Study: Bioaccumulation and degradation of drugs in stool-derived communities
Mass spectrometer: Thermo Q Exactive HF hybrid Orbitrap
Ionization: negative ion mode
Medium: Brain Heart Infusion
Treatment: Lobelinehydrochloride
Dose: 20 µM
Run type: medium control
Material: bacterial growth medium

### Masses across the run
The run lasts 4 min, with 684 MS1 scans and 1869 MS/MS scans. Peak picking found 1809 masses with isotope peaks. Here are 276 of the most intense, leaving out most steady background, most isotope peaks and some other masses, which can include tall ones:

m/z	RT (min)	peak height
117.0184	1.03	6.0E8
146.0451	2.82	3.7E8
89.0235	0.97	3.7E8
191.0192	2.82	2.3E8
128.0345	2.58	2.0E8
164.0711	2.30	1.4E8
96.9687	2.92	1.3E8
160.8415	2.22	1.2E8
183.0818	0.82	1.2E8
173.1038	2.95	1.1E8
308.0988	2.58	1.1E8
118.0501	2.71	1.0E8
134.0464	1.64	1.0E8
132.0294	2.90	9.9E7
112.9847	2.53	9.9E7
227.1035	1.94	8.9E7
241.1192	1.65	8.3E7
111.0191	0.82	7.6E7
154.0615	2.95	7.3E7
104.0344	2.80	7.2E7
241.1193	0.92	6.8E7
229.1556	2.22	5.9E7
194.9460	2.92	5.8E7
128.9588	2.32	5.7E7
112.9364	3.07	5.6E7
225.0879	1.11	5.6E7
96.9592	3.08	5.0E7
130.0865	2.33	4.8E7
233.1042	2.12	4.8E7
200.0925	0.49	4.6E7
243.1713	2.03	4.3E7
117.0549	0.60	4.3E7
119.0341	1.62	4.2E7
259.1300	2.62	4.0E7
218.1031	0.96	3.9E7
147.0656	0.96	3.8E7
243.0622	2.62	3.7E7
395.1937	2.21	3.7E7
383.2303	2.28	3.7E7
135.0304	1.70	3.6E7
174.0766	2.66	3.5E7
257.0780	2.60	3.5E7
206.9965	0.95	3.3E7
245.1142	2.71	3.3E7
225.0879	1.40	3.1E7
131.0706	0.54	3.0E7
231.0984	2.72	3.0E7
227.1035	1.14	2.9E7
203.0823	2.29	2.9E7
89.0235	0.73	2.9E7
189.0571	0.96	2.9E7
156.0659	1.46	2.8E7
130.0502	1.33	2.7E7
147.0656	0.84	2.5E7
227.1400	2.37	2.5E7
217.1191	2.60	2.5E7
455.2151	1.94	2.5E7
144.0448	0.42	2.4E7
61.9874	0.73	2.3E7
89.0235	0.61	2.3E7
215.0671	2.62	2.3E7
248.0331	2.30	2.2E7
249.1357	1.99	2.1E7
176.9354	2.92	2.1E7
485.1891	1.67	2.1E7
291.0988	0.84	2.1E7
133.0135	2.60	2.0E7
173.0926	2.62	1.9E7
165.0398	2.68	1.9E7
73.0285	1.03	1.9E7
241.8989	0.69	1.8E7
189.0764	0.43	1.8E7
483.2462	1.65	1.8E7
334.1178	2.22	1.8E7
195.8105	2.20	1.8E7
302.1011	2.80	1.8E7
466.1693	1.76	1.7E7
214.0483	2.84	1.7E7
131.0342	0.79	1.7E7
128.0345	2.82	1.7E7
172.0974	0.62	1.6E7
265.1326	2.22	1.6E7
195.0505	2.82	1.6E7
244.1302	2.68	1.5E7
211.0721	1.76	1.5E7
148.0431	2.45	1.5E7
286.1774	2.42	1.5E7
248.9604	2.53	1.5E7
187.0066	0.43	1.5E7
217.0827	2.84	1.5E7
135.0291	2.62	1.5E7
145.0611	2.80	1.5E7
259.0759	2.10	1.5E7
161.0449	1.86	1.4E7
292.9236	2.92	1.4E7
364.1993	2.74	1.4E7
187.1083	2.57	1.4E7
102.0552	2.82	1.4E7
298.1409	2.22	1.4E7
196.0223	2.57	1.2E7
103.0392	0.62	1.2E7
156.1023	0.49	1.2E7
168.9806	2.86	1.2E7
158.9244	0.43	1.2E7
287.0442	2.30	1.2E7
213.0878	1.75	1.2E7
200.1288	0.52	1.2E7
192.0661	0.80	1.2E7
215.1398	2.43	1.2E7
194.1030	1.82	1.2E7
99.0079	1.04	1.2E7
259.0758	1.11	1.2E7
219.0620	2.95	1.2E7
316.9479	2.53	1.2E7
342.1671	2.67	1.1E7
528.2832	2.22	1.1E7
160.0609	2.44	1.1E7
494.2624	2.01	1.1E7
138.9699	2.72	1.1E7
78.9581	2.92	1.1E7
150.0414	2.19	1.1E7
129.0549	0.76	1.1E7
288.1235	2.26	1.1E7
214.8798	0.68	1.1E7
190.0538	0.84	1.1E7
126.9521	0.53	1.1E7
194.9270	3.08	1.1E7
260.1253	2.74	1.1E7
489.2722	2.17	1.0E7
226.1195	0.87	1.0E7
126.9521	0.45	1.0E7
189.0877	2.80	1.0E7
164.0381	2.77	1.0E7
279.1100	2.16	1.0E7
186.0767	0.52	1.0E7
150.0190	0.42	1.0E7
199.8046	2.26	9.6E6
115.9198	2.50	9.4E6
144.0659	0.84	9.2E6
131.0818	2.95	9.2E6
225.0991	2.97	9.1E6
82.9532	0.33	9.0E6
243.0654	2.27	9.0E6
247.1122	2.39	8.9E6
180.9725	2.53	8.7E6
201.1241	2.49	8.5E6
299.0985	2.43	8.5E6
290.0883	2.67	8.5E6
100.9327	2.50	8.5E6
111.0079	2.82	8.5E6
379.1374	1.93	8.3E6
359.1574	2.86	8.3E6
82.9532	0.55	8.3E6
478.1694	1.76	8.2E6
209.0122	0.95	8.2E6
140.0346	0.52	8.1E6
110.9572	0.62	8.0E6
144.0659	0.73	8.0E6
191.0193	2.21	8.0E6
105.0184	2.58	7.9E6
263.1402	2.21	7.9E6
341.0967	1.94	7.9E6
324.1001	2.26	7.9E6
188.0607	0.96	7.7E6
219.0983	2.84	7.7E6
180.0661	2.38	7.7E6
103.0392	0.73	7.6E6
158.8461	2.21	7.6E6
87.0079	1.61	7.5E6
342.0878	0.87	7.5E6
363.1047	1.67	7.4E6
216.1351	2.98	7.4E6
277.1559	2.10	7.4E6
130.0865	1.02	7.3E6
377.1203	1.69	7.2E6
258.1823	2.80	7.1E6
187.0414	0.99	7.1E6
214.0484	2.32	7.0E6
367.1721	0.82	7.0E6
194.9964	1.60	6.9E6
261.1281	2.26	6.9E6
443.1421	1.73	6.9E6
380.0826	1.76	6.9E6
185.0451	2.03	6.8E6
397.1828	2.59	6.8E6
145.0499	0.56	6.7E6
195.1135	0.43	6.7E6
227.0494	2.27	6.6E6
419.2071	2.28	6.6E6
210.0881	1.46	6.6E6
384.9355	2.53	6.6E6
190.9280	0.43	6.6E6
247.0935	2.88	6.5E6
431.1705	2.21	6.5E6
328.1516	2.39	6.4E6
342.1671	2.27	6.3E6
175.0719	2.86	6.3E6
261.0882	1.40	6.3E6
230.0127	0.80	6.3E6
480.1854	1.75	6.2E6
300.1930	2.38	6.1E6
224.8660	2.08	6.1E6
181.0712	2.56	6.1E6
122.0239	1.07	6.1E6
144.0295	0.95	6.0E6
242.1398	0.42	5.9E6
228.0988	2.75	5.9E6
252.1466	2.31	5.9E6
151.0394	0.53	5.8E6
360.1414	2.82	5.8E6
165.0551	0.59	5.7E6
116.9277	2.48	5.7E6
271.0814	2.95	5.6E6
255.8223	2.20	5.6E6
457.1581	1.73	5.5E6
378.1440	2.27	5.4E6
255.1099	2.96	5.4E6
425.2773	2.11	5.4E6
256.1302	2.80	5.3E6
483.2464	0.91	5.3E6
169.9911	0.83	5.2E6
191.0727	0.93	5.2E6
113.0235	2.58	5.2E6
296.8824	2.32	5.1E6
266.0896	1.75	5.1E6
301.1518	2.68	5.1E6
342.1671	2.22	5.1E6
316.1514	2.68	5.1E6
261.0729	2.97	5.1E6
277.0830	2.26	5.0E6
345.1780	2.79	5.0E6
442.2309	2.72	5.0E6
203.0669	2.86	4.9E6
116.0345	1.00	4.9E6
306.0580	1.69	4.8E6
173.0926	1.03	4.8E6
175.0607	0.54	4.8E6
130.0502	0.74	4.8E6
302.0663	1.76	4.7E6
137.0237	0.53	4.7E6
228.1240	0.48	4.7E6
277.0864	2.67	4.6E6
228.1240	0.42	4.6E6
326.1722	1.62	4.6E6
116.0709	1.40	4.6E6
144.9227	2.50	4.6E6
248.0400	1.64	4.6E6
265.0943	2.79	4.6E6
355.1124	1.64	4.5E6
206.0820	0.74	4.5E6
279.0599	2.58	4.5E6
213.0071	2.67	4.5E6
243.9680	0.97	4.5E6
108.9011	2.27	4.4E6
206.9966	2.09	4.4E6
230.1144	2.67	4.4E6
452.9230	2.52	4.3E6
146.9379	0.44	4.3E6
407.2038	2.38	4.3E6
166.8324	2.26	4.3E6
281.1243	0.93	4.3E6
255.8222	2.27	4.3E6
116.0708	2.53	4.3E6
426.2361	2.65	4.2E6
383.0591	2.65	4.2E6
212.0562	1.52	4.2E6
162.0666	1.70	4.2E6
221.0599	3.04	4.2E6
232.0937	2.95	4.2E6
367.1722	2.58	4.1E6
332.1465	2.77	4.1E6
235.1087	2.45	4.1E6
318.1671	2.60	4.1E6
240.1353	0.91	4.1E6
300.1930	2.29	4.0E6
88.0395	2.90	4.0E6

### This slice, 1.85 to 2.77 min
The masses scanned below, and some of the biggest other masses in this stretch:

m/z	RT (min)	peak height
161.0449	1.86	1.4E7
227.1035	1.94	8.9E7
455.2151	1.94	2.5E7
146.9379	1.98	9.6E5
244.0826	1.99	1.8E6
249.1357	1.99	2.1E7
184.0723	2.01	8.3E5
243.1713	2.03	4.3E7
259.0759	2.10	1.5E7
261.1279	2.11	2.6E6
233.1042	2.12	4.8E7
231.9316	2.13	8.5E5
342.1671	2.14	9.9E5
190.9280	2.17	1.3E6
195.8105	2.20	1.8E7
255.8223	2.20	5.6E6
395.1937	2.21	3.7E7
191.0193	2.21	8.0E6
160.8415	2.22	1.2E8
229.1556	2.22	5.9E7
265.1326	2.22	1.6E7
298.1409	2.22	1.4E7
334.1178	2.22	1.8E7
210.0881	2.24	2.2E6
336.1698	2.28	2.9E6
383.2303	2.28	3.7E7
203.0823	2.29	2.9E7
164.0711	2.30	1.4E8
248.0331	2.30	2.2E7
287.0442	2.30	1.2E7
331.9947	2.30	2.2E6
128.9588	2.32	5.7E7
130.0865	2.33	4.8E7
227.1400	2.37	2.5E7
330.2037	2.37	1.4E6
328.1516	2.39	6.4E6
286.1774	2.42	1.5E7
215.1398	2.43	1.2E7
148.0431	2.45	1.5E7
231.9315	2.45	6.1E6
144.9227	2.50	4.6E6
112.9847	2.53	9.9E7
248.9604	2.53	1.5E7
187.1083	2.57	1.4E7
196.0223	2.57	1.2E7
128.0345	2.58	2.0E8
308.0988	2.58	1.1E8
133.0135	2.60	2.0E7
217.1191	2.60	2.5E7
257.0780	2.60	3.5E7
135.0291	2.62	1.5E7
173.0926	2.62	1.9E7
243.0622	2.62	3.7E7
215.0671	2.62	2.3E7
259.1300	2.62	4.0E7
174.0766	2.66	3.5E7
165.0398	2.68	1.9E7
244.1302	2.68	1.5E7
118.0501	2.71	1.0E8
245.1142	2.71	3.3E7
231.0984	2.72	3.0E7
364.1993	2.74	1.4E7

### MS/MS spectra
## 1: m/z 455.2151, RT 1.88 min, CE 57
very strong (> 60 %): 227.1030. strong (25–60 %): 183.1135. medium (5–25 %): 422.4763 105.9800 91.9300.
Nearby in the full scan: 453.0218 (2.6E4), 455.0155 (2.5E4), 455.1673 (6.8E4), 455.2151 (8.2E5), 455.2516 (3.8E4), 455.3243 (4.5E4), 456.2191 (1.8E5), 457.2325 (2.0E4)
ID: Composition C20H31N4O8-; not identified further. Likely class: Carboxylic acids and derivatives. Another ion of the same compound would help confirm this.
Peak assignments: 183.1135 C9H15N2O2- | 227.1030 C10H15N2O4-

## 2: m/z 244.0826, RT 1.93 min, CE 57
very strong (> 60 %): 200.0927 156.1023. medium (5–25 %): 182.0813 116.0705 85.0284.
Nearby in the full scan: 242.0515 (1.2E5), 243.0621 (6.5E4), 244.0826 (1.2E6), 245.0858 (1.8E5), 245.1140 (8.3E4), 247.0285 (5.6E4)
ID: C10H14NO6-; most likely C10H15NO6 as [M-H]-. No structure assigned. Likely class: Carboxylic acids and derivatives.
Peak assignments: 85.0284 C4H5O2- | 116.0705 C5H10NO2- | 156.1023 C8H14NO2- | 182.0813 C9H12NO3- | 200.0927 C9H14NO4-

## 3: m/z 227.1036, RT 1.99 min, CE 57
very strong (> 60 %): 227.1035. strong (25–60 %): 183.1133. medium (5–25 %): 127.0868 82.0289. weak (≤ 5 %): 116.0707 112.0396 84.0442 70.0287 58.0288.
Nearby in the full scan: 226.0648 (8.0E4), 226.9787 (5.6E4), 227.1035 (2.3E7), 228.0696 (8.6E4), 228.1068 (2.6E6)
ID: Composition C10H15N2O4-; not identified further. Likely class: Carboxylic acids and derivatives.
Peak assignments: 70.0287 C3H4NO- | 82.0289 C4H4NO- | 84.0442 C4H6NO- | 112.0396 C5H6NO2- | 116.0707 C5H10NO2- | 127.0868 C6H11N2O- | 183.1133 C9H15N2O2- | 227.1035 C10H15N2O4- (precursor)

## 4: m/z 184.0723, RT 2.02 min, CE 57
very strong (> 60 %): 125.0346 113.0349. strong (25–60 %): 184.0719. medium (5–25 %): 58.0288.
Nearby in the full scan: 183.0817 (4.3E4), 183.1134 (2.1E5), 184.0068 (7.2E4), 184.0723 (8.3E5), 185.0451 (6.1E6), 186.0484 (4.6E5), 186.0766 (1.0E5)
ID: C7H10N3O3-; most likely C7H11N3O3 as [M-H]-. No structure assigned. Likely class: Carboxylic acids and derivatives.
Peak assignments: 58.0288 C2H4NO- | 113.0349 C4H5N2O2- | 125.0346 C5H5N2O2- | 184.0719 C7H10N3O3- (precursor)

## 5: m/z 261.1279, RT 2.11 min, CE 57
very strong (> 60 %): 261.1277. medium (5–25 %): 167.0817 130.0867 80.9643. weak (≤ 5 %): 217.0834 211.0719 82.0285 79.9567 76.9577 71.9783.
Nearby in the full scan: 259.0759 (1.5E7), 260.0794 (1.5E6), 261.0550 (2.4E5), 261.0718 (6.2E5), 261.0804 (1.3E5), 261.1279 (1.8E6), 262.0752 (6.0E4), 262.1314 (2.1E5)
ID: Tentative composition C11H21N2O3S-.
Peak assignments: 80.9643 HO3S- | 82.0285 C4H4NO- | 130.0867 C6H12NO2- | 167.0817 C8H11N2O2- | 261.1277 C11H21N2O3S- (precursor)
Candidates for C11H22N2O3S [M-H]-, with the chance of each: methionylisoleucine, CCC(C)C(NC(=O)C(N)CCSC)C(=O)O 0.15 | Met-Leu, CSCCC(N)C(=O)NC(CC(C)C)C(=O)O 0.07 | not listed 0.78

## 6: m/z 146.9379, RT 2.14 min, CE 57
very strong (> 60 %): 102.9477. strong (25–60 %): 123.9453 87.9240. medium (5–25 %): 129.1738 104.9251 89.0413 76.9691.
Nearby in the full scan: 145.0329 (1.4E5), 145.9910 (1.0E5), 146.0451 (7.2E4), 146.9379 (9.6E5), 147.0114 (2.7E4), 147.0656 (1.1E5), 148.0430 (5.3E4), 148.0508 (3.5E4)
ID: Reads as iron adduct ion (FeC2H3O4-).

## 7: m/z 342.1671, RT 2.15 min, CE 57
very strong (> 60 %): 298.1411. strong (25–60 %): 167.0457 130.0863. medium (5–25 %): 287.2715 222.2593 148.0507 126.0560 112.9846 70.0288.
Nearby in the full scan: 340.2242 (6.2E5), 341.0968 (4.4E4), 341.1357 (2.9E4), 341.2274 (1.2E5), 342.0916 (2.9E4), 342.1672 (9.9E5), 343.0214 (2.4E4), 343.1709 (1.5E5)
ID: C15H24N3O6-; most likely C15H25N3O6 as [M-H]-. No structure assigned.

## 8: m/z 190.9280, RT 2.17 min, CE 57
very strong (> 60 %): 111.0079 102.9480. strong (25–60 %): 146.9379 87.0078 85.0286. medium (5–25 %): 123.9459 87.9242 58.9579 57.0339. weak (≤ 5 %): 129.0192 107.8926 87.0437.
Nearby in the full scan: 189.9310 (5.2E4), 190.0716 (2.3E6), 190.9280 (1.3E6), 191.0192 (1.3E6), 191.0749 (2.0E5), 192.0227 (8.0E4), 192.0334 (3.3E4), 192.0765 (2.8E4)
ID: Likely inorganic or metal-containing ion. The spectrum may be mixed.

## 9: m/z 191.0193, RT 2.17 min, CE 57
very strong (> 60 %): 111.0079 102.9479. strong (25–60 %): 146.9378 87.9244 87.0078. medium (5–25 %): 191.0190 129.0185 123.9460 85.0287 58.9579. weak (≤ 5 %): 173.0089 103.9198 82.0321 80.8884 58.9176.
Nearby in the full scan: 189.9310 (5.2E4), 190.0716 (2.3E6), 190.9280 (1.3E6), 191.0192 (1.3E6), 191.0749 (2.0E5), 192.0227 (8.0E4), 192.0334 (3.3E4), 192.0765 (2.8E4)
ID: [M-H]- of C6H8O7, probably Citric acid, O=C(O)CC(O)(CC(=O)O)C(=O)O. The spectrum may be mixed.

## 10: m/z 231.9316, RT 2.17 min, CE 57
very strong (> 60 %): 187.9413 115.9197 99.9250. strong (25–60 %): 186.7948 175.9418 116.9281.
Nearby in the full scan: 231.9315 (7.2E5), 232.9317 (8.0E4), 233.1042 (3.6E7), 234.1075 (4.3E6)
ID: Likely inorganic or metal-containing ion.

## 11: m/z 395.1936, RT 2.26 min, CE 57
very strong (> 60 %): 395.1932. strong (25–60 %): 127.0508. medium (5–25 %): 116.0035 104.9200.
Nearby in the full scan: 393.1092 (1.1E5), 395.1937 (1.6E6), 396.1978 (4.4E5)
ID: C18H27N4O6-; most likely C18H28N4O6 as [M-H]-. No structure assigned. Likely class: Polypeptides. A better scan would help confirm this.
Peak assignments: 127.0508 C5H7N2O2- | 395.1932 C18H27N4O6- (precursor)
Candidates for C18H28N4O6 [M-H]-, with the chance of each: CCC(C)C(NC(=O)C1CCCN1C(=O)CNC(=O)C1CCC(=O)N1)C(=O)O (in silico) 0.08 | CC(C)CC(NC(=O)C1CCCN1C(=O)CNC(=O)C1CCC(=O)N1)C(=O)O (in silico) 0.07 | not listed 0.85

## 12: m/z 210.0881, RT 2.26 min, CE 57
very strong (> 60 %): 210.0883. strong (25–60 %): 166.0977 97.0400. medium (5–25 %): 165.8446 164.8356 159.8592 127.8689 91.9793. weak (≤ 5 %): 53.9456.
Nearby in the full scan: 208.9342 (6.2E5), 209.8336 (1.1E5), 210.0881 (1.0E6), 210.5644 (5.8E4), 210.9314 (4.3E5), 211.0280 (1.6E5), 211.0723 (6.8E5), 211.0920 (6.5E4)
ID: C9H12N3O3-; most likely C9H13N3O3 as [M-H]-. No structure assigned. A better scan would help confirm this.
Peak assignments: 97.0400 C4H5N2O- | 166.0977 C8H12N3O- | 210.0883 C9H12N3O3- (precursor)

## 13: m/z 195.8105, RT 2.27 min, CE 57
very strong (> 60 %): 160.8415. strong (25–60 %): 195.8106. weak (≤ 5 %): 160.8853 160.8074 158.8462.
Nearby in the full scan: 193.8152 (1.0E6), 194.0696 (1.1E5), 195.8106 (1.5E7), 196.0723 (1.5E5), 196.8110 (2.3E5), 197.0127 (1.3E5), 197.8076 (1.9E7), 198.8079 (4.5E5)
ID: Likely inorganic or metal-containing ion.

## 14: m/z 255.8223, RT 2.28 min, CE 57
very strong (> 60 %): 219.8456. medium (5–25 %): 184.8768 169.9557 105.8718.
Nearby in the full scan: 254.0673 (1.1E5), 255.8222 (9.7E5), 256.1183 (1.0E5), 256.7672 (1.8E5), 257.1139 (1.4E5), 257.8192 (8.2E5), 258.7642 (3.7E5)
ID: Likely inorganic or metal-containing ion.

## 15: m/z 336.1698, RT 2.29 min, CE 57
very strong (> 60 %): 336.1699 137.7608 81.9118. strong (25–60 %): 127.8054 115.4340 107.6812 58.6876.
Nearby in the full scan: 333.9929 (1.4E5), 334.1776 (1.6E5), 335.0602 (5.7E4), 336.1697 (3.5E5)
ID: Composition C14H27ClN3O4-; not identified further. Another ion of the same compound would help confirm this. Much of the strong signal is not assigned to this ion.

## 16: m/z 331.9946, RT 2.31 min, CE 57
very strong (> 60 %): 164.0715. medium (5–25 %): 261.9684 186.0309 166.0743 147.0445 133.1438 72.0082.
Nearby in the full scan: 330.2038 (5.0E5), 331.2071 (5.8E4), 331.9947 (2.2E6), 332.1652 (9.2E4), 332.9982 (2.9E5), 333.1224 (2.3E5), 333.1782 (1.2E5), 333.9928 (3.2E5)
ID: Unassigned.

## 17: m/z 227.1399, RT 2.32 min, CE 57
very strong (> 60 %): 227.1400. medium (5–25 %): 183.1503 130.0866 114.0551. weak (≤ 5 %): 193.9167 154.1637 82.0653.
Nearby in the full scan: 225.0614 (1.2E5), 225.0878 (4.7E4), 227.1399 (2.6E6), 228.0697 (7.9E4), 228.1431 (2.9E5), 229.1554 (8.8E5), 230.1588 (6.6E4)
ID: Tentatively H-Ile-Pro-OH, CCC(C)C(N)C(=O)N1CCCC1C(=O)O or a related isomer (C11H20N2O3, [M-H]-). Likely class: Carboxylic acids and derivatives.
Peak assignments: 82.0653 C5H8N- | 114.0551 C5H8NO2- | 130.0866 C6H12NO2- | 183.1503 C10H19N2O- | 227.1400 C11H19N2O3- (precursor)

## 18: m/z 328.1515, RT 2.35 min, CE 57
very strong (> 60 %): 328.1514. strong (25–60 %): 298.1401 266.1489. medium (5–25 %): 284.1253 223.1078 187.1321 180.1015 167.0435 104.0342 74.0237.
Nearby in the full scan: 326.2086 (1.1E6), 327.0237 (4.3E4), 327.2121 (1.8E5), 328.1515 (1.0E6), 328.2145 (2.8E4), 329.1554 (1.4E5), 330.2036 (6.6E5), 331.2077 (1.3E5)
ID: C14H22N3O6-; most likely C14H23N3O6 as [M-H]-. No structure assigned.
Peak assignments: 74.0237 C2H4NO2- | 104.0342 C3H6NO3- | 180.1015 C10H14NO2- | 187.1321 C10H19O3- | 223.1078 C11H15N2O3- | 266.1489 C13H20N3O3- | 298.1401 C13H20N3O5- | 328.1514 C14H22N3O6- (precursor)

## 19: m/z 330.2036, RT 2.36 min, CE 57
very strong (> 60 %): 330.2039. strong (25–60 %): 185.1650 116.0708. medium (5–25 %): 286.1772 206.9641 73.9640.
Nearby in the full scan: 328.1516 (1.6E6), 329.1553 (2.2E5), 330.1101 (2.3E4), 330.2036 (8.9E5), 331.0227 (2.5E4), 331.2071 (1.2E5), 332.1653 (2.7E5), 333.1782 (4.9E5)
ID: Tentative composition C15H28N3O5-.
Peak assignments: 116.0708 C5H10NO2- | 185.1650 C10H21N2O- | 330.2039 C15H28N3O5- (precursor)
Candidates for C15H29N3O5 [M-H]-, with the chance of each: CCCC(NC(=O)C(NC(=O)C(N)C(C)O)C(C)CC)C(=O)O (in silico) 0.07 | Thr-Leu-Val, CC(C)CC(NC(=O)C(N)C(C)O)C(=O)NC(C(=O)O)C(C)C 0.07 | Thr-Ile-Val, CCC(C)C(NC(=O)C(N)C(C)O)C(=O)NC(C(=O)O)C(C)C 0.06 | Leu-Thr-Val, CC(C)CC(N)C(=O)NC(C(=O)NC(C(=O)O)C(C)C)C(C)O 0.05 | Ile-Thr-Val, CCC(C)C(N)C(=O)NC(C(=O)NC(C(=O)O)C(C)C)C(C)O 0.03 | not listed 0.72

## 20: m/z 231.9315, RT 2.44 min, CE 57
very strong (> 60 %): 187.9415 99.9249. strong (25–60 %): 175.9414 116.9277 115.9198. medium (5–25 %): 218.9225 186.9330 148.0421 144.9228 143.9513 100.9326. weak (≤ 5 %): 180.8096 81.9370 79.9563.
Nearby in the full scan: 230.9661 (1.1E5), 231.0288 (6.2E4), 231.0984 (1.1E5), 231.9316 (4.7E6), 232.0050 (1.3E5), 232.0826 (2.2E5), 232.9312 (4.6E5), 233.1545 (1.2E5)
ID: Likely inorganic or metal-containing ion.

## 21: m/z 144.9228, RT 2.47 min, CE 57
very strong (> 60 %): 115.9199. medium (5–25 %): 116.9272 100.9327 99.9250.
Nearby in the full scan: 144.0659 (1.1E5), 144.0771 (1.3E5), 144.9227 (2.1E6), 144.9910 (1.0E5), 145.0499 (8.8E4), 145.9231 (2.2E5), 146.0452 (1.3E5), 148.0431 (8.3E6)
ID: Reads as iron adduct ion (FeC2HO4-).

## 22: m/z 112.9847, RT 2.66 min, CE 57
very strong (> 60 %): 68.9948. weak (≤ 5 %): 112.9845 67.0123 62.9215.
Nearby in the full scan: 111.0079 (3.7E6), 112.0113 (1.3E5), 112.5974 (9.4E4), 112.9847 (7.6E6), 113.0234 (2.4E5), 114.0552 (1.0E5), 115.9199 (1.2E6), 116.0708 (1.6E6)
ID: [M-H]- of C2HF3O2, probably Trifluoroacetic acid, O=C(O)C(F)(F)F. Likely class: Carboxylic acids and derivatives.
Peak assignments: 68.9948 CF3- | 112.9845 C2F3O2- (precursor)
Candidates for C2HF3O2 [M-H]-, with the chance of each: Trifluoroacetic acid, O=C(O)C(F)(F)F 0.77 | not listed 0.23

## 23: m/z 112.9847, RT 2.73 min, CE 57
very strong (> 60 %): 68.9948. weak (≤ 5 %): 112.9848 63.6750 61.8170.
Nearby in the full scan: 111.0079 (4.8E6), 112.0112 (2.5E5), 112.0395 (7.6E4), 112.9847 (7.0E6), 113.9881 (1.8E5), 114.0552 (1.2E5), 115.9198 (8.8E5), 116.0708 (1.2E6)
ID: [M-H]- of C2HF3O2, probably Trifluoroacetic acid, O=C(O)C(F)(F)F. Likely class: Carboxylic acids and derivatives. A better scan would help confirm this.
Peak assignments: 68.9948 CF3- | 112.9848 C2F3O2- (precursor)
Candidates for C2HF3O2 [M-H]-, with the chance of each: Trifluoroacetic acid, O=C(O)C(F)(F)F 0.78 | not listed 0.22

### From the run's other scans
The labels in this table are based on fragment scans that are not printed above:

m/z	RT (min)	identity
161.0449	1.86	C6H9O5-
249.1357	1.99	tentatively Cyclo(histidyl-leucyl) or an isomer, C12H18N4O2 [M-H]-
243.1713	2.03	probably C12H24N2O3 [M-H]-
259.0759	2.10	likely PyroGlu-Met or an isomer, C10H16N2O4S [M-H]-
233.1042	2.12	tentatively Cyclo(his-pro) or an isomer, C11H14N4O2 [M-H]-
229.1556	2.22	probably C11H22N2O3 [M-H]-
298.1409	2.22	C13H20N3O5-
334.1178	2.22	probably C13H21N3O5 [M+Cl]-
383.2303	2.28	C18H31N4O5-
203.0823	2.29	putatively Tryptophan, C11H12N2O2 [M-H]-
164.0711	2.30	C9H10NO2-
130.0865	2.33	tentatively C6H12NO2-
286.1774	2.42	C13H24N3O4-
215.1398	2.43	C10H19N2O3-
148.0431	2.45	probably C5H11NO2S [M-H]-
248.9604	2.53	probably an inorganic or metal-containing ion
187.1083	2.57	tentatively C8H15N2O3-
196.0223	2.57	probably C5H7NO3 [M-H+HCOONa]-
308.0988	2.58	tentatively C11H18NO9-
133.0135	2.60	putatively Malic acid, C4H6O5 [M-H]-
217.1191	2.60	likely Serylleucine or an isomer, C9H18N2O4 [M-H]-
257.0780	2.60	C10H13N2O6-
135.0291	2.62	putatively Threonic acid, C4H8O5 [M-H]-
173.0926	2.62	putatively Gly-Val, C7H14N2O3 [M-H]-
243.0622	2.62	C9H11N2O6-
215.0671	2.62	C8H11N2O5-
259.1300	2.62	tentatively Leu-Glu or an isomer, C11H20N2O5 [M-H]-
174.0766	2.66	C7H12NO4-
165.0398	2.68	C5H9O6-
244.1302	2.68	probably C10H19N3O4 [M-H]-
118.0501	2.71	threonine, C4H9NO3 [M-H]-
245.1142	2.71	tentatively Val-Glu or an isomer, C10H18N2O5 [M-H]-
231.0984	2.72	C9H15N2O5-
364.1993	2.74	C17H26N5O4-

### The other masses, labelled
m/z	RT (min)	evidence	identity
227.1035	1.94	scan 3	C10H15N2O4-
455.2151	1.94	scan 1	probably C20H31N4O8-
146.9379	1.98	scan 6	probably an iron adduct ion
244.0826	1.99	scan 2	probably C10H15NO6 [M-H]-
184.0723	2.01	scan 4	probably C7H11N3O3 [M-H]-
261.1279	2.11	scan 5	tentatively C11H21N2O3S-
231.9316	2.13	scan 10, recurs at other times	probably an inorganic or metal-containing ion (perhaps background, or a peak's tail)
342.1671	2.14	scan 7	probably C15H25N3O6 [M-H]-
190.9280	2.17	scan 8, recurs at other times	probably an inorganic or metal-containing ion (perhaps background, or a peak's tail)
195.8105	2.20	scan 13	probably an inorganic or metal-containing ion
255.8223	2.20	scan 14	probably an inorganic or metal-containing ion
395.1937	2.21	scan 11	probably C18H28N4O6 [M-H]-
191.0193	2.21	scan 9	likely Citric acid, C6H8O7 [M-H]- (the spectrum may be mixed)
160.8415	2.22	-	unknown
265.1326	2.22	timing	probably [M+Cl]- of the molecule that gives 229.1556 (C11H22N2O3)
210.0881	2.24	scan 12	probably C9H13N3O3 [M-H]-
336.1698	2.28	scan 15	probably C14H27ClN3O4- (the spectrum may be mixed)
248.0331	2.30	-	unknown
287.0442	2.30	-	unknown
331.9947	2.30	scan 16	unknown
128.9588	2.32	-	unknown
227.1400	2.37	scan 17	tentatively H-Ile-Pro-OH or an isomer, C11H20N2O3 [M-H]-
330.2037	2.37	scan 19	tentatively C15H28N3O5-
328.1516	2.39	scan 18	probably C14H23N3O6 [M-H]-
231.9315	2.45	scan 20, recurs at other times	probably an inorganic or metal-containing ion (perhaps background, or a peak's tail)
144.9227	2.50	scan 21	probably an iron adduct ion
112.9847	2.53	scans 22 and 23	likely Trifluoroacetic acid, C2HF3O2 [M-H]-, usually a lab contaminant
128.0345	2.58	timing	probably [M-H]- of the molecule that gives 196.0223 (C5H7NO3)

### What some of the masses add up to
- At 2.22 min, 2 masses probably come from one molecule, C11H22N2O3: 229.1556 [M-H]- and 265.1326 [M+Cl]-.
- At 2.57 min, 2 masses probably come from one molecule, C5H7NO3: 196.0223 [M-H+HCOONa]- and 128.0345 [M-H]-.